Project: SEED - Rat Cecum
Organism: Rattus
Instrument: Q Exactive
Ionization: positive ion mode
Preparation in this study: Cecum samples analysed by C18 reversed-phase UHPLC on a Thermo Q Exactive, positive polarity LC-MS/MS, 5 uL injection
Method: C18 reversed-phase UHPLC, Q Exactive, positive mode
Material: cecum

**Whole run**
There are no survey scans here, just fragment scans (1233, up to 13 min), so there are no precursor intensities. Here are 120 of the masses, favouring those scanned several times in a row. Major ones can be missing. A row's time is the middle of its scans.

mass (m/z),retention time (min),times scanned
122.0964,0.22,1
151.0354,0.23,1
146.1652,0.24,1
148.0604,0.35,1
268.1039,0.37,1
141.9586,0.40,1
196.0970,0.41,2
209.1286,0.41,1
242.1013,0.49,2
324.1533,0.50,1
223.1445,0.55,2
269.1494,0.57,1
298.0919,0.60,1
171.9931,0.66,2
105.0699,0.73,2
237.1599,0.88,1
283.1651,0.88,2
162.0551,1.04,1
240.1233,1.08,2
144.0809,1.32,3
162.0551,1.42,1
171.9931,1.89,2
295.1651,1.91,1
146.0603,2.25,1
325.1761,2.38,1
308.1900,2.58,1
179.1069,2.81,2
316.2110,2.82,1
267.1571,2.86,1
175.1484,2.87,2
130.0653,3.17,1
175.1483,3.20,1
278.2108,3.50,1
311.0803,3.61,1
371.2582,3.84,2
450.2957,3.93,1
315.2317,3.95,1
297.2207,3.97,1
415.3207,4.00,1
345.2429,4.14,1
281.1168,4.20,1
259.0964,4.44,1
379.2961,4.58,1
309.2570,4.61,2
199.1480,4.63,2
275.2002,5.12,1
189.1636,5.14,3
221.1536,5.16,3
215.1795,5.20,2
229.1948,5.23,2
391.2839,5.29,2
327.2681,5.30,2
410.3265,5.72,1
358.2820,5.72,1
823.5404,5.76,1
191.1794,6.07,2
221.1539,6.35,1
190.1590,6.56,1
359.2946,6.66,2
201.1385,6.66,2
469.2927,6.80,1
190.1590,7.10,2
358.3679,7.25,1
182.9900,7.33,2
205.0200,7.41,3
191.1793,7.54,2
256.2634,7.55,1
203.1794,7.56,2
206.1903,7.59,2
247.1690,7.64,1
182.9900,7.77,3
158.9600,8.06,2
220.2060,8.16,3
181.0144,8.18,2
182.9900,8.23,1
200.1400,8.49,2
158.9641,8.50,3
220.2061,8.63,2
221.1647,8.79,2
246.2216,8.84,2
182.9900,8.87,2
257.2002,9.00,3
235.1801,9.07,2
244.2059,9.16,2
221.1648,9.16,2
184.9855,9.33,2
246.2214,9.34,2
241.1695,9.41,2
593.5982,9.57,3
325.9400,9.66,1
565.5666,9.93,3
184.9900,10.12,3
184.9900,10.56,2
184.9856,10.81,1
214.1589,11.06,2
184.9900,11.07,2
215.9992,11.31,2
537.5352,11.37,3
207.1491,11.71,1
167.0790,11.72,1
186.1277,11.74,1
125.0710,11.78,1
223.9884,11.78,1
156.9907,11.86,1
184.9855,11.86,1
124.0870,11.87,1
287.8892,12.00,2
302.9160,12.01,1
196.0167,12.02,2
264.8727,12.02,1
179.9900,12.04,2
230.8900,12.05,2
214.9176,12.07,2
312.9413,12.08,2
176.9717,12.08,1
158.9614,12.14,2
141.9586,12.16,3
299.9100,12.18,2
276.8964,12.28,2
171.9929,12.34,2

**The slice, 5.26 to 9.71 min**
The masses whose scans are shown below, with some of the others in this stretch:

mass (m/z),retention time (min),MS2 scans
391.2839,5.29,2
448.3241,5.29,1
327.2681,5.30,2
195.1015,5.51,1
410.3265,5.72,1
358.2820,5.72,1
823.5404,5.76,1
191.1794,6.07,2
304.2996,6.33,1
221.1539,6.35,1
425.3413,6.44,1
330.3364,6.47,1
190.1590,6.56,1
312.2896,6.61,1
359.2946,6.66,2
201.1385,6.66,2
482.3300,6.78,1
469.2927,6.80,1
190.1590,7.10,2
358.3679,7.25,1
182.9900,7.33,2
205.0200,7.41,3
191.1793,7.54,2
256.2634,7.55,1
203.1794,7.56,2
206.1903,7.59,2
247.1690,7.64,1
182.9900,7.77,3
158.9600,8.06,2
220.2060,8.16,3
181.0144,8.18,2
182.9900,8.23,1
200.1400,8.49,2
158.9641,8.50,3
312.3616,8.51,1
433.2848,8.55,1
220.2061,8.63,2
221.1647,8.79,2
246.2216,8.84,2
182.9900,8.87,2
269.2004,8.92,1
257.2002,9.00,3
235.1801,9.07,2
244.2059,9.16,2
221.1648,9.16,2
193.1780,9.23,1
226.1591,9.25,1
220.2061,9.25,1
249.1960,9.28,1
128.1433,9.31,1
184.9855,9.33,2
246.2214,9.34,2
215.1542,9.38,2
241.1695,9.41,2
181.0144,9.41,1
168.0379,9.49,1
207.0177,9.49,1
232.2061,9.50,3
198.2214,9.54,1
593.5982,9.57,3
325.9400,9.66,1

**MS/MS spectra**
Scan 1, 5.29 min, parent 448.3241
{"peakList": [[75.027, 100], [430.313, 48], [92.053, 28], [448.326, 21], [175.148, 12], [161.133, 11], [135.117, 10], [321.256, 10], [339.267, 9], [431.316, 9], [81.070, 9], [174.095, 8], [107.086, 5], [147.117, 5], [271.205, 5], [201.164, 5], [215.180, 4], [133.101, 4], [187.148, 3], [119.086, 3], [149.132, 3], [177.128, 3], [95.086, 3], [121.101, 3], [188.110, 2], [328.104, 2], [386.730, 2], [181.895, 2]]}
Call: Best ion formula, uncertain: C27H46NO2S+. (p = 0.84).
Peak formulas, by exact mass: 75.027: C3H7S+; 81.070: C6H9+; 92.053: C3H10NS+; 107.086: C8H11+; 135.117: C10H15+; 147.117: C11H15+; 161.133: C12H17+; 174.095: C8H16NOS+; 175.148: C13H19+; 201.164: C15H21+; 271.205: C19H27O+; 339.267: C24H35O+; 430.313: C27H44NOS+ loss of H2O; 448.326: C27H46NO2S+ precursor

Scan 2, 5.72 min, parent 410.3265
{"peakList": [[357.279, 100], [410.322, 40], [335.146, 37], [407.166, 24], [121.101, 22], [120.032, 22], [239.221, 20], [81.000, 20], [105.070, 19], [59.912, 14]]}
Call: Composition C24H44NO4+; not identified further. (p = 0.96). Likely class: Steroids and steroid derivatives.
Chance of each structure for C24H40O4 [M+NH4]+: 0.29 Hyodeoxycholic acid, CC(CCC(=O)O)C1CCC2C3CC(O)C4CC(O)CCC4(C)C3CCC12C; 0.05 CCCC1(C)C(CC=O)CC(O)C2C3CCC(CCCC(=O)O)C3(C)CCC21; 0.04 CC1C(O)C2C3CCC(CCCC(=O)O)C3(C)CCC2C2(C)CCC(O)CC12; 0.04 Isodeoxycholic acid, CC(CCC(=O)O)C1CCC2C3C(O)CC4CCCCC4(C)C3CC(O)C12C; 0.03 Deoxycholic acid, CC(CCC(=O)O)C1CCC2C3CCC4CC(O)CCC4(C)C3CC(O)C12C; 0.55 other
Peak formulas, by exact mass: 105.070: C8H9+; 121.101: C9H13+; 357.279: C24H37O2+ loss of 2 H2O + NH3; 410.322: C24H44NO4+ precursor

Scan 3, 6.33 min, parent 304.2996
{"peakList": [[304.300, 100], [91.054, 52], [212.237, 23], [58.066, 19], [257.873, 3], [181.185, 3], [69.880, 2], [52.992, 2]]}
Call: Composition C21H38N+; not identified further. (p = 1.00). Likely class: Benzene and substituted derivatives.
Peak formulas, by exact mass: 58.066: C3H8N+; 91.054: C7H7+; 212.237: C14H30N+ loss of C7H8; 304.300: C21H38N+ precursor

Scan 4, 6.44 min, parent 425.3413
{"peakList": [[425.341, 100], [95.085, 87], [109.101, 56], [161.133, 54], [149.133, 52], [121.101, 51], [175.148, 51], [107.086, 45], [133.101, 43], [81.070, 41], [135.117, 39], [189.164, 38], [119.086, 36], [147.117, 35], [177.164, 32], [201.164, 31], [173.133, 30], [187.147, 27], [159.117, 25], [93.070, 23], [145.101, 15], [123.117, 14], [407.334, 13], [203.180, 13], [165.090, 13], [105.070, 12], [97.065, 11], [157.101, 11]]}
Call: Level 3: related to the [M+H-H2O]+ ion of 24-oxocholesterol (LMST01010133), CC(C)C(=O)CCC(C)C1CCC2C3CC=C4CC(O)CCC4(C)C3CCC12C, with +C2H2O (+42.0106 Da). (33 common, 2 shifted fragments) That gives C29H45O2+. Most simply an acetyl group added, position undetermined. Treat the relationship as a lead only.
Peak formulas, by exact mass: 81.070: C6H9+; 93.070: C7H9+; 95.085: C7H11+; 105.070: C8H9+; 107.086: C8H11+; 109.101: C8H13+; 119.086: C9H11+; 121.101: C9H13+; 123.117: C9H15+; 133.101: C10H13+; 135.117: C10H15+; 145.101: C11H13+; 147.117: C11H15+; 149.133: C11H17+; 157.101: C12H13+; 159.117: C12H15+; 161.133: C12H17+; 173.133: C13H17+; 175.148: C13H19+; 177.164: C13H21+; 187.147: C14H19+; 189.164: C14H21+; 201.164: C15H21+; 203.180: C15H23+; 425.341: C29H45O2+ precursor

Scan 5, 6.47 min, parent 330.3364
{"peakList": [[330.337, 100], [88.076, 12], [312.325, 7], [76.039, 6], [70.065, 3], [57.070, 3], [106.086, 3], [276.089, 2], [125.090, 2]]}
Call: Composition C20H44NO2+; not identified further. (p = 1.00).
Peak formulas, by exact mass: 57.070: C4H9+; 312.325: C20H42NO+ loss of H2O; 330.337: C20H44NO2+ precursor

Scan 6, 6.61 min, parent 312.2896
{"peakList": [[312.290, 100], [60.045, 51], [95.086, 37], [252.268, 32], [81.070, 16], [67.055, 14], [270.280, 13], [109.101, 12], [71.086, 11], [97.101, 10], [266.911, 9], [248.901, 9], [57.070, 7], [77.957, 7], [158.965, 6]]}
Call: Composition C19H38NO2+; not identified further. (p = 0.99).
Peak formulas, by exact mass: 57.070: C4H9+; 60.045: C2H6NO+; 67.055: C5H7+; 71.086: C5H11+; 81.070: C6H9+; 95.086: C7H11+; 97.101: C7H13+; 109.101: C8H13+; 252.268: C17H34N+ loss of C2H4O2; 270.280: C17H36NO+ loss of C2H2O; 312.290: C19H38NO2+ precursor

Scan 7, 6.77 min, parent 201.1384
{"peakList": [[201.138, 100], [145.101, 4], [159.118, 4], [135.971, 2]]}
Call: Ion C13H17N2+, likely [M+H]+ of C13H16N2; structure open. (p = 0.91).
Peak formulas, by exact mass: 145.101: C11H13+ loss of C2H4N2; 159.118: C12H15+ loss of CH2N2; 201.138: C13H17N2+ precursor

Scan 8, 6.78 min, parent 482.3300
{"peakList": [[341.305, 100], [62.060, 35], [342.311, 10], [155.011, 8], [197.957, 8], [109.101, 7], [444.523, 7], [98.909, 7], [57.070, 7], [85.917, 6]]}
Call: Best ion formula, uncertain: C27H48NO4S+. This spectrum alone may not be enough to confirm it. (p = 0.66).
Chance of each structure for C27H47NO4S [M+H]+: 0.14 CC(CCC(=O)NCCS(C)=O)C1CCC2C3C(O)CC4CC(O)CCC4(C)C3CCC12C; 0.09 CC(CCC(=O)NCCS(C)=O)C1CCC2C3CCC4CC(O)CCC4(C)C3CC(O)C12C; 0.03 CC(CCC(=O)NCCS(C)=O)C1CCC2C3CC(O)C4CC(O)CCC4(C)C3CCC12C (in silico); 0.74 other
Peak formulas, by exact mass: 57.070: C4H9+; 62.060: C2H8NO+; 109.101: C8H13+; 341.305: C21H41O3+

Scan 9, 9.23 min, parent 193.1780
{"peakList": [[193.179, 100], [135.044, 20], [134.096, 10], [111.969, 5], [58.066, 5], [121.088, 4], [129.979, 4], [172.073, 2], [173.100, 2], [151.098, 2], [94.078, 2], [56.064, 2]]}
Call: Composition C13H22N+; not identified further. What was isolated is the M+1 isotope of that ion.

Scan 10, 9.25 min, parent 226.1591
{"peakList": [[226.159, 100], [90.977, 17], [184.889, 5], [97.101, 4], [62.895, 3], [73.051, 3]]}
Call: Composition C16H20N+; not identified further. This scan alone may not settle the call.

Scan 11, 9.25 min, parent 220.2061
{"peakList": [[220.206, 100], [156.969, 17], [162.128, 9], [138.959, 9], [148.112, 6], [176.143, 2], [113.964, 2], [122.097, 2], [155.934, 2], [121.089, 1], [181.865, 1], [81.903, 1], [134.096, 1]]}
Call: Composition C15H26N+; not identified further. This scan alone may not settle the call.

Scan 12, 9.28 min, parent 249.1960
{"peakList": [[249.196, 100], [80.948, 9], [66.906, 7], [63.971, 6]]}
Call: Best ion formula, uncertain: C15H25N2O+.

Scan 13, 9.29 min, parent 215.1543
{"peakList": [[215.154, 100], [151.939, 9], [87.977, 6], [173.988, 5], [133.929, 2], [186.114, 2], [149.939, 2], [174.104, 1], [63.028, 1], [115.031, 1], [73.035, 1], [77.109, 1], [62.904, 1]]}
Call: Likely inorganic or metal-containing ion. (p = 0.80)

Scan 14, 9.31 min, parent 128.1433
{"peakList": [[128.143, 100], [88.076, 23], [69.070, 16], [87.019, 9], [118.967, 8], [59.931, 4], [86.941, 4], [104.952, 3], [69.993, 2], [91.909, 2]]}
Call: Composition C8H18N+; not identified further.

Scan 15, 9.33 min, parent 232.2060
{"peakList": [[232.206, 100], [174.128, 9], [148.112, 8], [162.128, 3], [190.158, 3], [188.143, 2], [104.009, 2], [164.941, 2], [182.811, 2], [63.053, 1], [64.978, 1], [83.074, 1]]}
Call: Ion C16H26N+, likely [M+H]+ of C16H25N; structure open. (p = 0.86).
Peak formulas, by exact mass: 148.112: C10H14N+ loss of C6H12; 162.128: C11H16N+ loss of C5H10; 174.128: C12H16N+ loss of C4H10; 188.143: C13H18N+ loss of C3H8; 190.158: C13H20N+ loss of C3H6; 232.206: C16H26N+ precursor

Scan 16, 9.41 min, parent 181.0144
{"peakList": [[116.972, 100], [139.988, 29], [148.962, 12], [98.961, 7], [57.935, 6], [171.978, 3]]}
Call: Likely inorganic or metal-containing ion. (p = 0.80)

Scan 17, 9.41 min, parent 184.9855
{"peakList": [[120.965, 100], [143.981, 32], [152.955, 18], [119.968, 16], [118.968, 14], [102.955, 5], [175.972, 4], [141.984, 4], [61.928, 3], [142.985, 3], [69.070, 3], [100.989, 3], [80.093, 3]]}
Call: Likely inorganic or metal-containing ion. (p = 0.80)

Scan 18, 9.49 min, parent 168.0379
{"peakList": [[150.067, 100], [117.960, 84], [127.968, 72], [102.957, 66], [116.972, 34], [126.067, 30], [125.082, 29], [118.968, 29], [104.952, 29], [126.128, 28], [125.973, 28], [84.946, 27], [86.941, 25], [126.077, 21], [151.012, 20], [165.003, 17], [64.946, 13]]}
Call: Likely inorganic or metal-containing ion. This scan alone may not settle the call. (p = 0.78)

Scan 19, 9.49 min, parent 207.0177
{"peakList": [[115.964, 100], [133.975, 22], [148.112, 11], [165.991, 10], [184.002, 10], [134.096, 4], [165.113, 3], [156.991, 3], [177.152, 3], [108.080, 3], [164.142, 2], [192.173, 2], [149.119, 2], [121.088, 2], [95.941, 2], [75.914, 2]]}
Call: Likely inorganic or metal-containing ion. (p = 0.80)

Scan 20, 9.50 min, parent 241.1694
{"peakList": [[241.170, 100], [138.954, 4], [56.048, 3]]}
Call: Best ion formula, uncertain: C16H21N2+. This scan alone may not settle the call.

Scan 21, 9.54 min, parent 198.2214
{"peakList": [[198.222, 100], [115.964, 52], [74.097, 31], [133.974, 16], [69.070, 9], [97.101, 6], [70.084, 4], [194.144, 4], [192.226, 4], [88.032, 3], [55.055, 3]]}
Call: Best ion formula, uncertain: C13H28N+.

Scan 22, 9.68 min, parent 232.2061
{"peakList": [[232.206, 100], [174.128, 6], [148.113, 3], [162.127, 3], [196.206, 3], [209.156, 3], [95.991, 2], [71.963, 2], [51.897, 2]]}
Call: Best ion formula, uncertain: C16H26N+. (p = 0.82).
Chance of each structure for C16H25N [M+H]+: 0.13 N-[2,6-di(propan-2-yl)phenyl]-2-methylpropan-1-imine, CC(C)C=Nc1c(C(C)C)cccc1C(C)C; 0.05 CC1=CC2C(C(C)C)CCC(C)(C#N)C2CC1; 0.82 other
Peak formulas, by exact mass: 148.113: C10H14N+ loss of C6H12; 162.127: C11H16N+ loss of C5H10; 174.128: C12H16N+ loss of C4H10; 232.206: C16H26N+ precursor

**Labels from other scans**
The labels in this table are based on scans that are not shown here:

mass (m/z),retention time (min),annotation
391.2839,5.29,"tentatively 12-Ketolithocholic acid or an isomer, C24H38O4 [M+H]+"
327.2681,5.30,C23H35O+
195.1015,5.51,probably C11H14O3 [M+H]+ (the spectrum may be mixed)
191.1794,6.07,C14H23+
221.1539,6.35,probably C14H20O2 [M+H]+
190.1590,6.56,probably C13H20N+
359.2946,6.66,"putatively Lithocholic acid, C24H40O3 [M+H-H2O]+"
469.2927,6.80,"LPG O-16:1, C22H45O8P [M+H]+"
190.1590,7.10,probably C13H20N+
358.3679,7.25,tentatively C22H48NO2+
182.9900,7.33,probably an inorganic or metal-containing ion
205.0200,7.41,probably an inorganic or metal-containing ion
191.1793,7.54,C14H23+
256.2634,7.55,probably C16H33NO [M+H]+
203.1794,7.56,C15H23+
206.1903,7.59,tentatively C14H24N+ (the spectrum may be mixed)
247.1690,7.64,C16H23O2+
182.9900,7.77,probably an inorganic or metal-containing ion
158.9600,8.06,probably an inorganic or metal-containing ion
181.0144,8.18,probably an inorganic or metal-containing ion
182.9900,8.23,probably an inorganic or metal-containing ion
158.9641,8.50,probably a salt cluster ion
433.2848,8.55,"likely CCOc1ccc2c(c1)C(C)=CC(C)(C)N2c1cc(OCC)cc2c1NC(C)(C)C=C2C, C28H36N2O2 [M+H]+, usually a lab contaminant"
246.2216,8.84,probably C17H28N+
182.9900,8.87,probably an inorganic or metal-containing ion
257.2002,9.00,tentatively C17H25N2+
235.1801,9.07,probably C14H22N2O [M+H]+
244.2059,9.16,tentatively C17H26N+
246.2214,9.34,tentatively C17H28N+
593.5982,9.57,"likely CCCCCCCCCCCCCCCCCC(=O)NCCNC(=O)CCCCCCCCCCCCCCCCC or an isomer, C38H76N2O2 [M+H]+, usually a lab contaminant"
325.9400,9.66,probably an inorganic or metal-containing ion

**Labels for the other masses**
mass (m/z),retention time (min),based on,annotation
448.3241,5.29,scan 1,tentatively C27H46NO2S+
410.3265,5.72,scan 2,C24H44NO4+
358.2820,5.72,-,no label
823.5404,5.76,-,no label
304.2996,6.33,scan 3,C21H38N+
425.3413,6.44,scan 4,C29H45O2+
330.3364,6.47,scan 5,C20H44NO2+
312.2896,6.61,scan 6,C19H38NO2+
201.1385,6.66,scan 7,probably C13H16N2 [M+H]+
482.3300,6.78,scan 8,tentatively C27H48NO4S+
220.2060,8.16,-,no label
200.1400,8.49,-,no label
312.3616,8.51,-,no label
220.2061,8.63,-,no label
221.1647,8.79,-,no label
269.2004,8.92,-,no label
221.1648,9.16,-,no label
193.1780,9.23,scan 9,perhaps an isotope peak of C13H22N+
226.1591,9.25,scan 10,probably C16H20N+
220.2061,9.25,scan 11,probably C15H26N+
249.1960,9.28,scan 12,tentatively C15H25N2O+
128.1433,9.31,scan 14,probably C8H18N+
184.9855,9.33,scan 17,probably an inorganic or metal-containing ion
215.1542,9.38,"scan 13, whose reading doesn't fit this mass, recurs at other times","no label (perhaps background, or a peak's tail)"
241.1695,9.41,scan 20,tentatively C16H21N2+
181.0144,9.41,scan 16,probably an inorganic or metal-containing ion
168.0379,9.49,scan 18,probably an inorganic or metal-containing ion
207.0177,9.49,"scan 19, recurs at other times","probably an inorganic or metal-containing ion (perhaps background, or a peak's tail)"
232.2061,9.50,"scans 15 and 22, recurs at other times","probably C16H25N [M+H]+ (perhaps background, or a peak's tail)"
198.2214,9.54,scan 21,tentatively C13H28N+